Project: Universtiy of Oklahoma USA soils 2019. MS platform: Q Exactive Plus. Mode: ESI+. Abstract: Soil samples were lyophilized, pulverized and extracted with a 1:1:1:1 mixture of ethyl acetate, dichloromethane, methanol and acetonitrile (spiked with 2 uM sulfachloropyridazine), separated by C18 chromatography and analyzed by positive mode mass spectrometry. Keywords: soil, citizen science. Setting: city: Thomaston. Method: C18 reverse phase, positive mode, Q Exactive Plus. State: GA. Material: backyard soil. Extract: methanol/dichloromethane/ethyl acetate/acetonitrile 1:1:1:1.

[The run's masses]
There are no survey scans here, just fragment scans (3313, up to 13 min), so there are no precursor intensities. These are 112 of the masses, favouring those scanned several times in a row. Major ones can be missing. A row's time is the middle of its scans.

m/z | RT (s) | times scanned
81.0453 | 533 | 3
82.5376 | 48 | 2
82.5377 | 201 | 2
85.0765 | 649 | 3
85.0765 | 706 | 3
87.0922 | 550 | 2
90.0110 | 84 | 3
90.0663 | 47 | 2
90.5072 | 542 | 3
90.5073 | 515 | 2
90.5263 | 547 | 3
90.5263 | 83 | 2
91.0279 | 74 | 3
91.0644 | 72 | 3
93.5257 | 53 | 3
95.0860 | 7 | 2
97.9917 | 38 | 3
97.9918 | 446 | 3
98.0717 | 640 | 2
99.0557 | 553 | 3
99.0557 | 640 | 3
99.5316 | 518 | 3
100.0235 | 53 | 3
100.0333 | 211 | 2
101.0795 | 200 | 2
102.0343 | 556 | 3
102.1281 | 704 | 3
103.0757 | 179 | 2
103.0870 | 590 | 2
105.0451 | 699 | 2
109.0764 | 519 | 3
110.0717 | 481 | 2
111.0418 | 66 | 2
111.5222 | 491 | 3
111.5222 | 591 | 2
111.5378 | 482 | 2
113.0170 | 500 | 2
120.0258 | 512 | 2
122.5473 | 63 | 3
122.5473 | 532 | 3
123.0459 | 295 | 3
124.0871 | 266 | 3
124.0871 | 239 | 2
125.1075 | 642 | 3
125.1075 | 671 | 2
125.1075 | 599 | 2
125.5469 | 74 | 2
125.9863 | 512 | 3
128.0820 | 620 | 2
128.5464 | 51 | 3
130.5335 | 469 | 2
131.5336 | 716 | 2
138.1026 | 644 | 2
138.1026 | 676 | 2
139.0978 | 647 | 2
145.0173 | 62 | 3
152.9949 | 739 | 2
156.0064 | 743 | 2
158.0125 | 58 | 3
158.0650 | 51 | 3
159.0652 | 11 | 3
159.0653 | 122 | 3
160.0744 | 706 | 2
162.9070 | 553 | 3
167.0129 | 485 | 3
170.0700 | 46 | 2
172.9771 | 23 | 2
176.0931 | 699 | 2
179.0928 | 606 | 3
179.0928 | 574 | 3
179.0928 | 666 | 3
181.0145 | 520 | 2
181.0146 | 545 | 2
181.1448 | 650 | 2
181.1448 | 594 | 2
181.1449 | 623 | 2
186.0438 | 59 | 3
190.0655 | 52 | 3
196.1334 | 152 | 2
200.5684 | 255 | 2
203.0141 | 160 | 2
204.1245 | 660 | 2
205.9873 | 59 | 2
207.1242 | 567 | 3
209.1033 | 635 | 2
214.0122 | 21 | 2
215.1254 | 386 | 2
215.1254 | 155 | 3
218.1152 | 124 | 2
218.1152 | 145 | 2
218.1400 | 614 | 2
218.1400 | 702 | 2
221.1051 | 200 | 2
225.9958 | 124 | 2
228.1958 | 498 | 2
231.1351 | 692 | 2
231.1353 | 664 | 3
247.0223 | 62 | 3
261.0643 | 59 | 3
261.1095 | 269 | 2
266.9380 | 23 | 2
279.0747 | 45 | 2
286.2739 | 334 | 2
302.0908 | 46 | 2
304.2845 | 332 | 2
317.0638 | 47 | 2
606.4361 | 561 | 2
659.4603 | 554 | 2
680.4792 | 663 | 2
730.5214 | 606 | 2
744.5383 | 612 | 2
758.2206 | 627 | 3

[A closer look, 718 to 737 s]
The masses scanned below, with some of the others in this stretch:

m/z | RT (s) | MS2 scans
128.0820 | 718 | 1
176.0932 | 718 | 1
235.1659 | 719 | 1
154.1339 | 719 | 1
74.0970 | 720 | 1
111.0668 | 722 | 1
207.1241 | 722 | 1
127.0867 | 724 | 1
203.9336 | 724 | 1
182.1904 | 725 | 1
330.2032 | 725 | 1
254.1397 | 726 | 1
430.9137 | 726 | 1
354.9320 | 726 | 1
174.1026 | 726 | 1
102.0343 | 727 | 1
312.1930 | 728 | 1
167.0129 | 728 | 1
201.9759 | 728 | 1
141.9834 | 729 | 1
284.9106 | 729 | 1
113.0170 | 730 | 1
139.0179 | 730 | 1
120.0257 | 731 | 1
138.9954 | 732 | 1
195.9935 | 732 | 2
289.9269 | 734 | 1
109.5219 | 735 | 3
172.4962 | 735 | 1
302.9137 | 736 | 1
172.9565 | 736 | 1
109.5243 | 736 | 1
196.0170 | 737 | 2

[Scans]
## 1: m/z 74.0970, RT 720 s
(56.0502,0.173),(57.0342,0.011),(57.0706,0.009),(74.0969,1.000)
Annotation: Best ion formula, uncertain: C4H12N+.

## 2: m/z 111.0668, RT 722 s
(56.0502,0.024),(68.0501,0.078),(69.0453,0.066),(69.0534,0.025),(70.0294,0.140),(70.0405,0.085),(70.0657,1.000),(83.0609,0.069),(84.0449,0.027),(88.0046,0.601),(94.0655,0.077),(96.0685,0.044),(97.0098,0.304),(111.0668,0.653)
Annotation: Best ion formula, uncertain: C4H7N4+. May be an in-source fragment.

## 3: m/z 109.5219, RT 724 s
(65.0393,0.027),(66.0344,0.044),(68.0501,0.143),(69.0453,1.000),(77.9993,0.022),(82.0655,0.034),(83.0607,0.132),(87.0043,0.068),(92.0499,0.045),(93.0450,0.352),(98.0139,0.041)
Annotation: Not annotated.

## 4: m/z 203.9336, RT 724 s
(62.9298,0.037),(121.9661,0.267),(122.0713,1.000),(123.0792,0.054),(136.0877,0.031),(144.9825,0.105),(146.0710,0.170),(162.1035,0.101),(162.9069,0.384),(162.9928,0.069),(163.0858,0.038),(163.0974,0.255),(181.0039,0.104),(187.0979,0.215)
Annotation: Reads as inorganic or metal-containing ion. This scan alone may not settle the call.

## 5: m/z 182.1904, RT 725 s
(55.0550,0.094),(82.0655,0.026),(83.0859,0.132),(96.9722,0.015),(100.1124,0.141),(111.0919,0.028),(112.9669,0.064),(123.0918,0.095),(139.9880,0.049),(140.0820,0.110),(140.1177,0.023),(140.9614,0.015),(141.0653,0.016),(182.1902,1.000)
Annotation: The ion is C12H24N+.

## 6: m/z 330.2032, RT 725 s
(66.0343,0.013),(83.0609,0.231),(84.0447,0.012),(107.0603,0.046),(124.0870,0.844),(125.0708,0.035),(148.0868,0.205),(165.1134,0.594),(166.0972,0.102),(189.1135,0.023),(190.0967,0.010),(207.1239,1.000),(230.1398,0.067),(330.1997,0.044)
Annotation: Tentative formulas, best first: C15H28N3O5+, score 0.55. Top candidate: [M+H]+ of C15H27N3O5. Under C15H28N3O5+: fragments: 230.1398 C11H20NO4+, 207.1239 C9H19O5+, 166.0972 C8H12N3O+, 165.1134 C7H17O4+, 148.0868 C8H10N3+, 124.0870 C6H10N3+, 107.0603 C6H7N2+, 83.0609 C4H7N2+.

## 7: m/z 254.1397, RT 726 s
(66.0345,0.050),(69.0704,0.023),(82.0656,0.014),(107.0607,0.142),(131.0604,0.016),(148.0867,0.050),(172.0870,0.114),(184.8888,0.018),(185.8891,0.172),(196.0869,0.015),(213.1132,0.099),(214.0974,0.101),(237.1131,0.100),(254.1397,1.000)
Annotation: Best ion formula, uncertain: C14H16N5+. This spectrum alone may not be enough to confirm it.
Peak assignments: 66.0345 = C4H4N+; 69.0704 = C5H9+; 82.0656 = C5H8N+; 107.0607 = C6H7N2+; 131.0604 = C8H7N2+; 148.0867 = C8H10N3+; 172.0870 = C10H10N3+; 196.0869 = C12H10N3+; 213.1132 = C12H13N4+; 237.1131 = C14H13N4+; 254.1397 = precursor

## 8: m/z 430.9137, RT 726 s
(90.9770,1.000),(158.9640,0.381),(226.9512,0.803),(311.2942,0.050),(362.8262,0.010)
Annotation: Reads as salt cluster ion.

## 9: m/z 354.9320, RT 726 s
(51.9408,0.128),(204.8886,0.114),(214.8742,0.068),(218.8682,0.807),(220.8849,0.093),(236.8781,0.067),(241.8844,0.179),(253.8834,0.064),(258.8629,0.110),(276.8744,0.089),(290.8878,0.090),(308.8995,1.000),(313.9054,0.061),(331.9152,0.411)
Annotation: Reads as inorganic or metal-containing ion.

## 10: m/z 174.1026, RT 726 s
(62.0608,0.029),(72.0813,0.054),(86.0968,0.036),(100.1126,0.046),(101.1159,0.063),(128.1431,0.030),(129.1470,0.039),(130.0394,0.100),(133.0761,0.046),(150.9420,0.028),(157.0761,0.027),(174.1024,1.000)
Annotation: Best ion formula, uncertain: C10H12N3+.

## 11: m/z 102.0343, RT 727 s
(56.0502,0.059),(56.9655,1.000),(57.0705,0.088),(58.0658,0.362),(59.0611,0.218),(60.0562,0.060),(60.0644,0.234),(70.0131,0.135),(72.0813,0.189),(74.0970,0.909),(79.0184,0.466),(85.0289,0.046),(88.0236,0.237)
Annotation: Unknown.

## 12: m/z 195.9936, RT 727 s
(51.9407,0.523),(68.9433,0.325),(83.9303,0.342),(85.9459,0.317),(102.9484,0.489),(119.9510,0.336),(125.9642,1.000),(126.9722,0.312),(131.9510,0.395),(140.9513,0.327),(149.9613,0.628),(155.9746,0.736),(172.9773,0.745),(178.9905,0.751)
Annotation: Reads as inorganic or metal-containing ion.

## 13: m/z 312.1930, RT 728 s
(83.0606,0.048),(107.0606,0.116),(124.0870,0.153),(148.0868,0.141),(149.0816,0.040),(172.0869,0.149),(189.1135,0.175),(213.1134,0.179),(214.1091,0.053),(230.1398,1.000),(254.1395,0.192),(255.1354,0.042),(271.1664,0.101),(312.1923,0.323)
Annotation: Tentative formulas, best first: C16H22N7+, score 0.11. Fragments with one fitting formula: 148.0868 C8H10N3+, 124.0870 C6H10N3+, 107.0606 C6H7N2+.

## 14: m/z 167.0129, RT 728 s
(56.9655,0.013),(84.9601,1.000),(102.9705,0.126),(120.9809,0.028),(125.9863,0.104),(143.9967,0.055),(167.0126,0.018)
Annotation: Likely calcium adduct ion: CaC5H7N2O2+.

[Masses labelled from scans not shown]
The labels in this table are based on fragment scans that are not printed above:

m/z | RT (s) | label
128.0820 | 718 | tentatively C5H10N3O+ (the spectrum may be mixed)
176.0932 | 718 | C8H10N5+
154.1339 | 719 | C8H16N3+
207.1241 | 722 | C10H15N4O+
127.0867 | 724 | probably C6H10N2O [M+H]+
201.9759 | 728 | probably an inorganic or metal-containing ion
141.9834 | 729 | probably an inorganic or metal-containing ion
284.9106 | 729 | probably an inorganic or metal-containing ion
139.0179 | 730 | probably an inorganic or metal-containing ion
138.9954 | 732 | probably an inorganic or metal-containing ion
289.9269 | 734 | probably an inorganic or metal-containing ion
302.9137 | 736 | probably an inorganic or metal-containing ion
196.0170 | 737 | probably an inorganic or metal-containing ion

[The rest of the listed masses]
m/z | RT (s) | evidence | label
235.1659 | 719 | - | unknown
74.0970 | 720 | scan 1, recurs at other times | tentatively C4H12N+ (perhaps background, or a peak's tail)
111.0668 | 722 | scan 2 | tentatively C4H7N4+
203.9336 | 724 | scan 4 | probably an inorganic or metal-containing ion
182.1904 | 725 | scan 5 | probably C12H24N+
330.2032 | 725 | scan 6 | unknown
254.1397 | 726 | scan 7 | tentatively C14H16N5+
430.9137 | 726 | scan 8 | probably a salt cluster ion
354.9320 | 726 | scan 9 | probably an inorganic or metal-containing ion
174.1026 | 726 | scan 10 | tentatively C10H12N3+
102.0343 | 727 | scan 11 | unknown
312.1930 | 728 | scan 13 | unknown
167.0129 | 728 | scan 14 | probably a calcium adduct ion
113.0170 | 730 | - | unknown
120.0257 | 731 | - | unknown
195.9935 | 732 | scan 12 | probably an inorganic or metal-containing ion
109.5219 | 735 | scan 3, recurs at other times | unknown (perhaps background, or a peak's tail)
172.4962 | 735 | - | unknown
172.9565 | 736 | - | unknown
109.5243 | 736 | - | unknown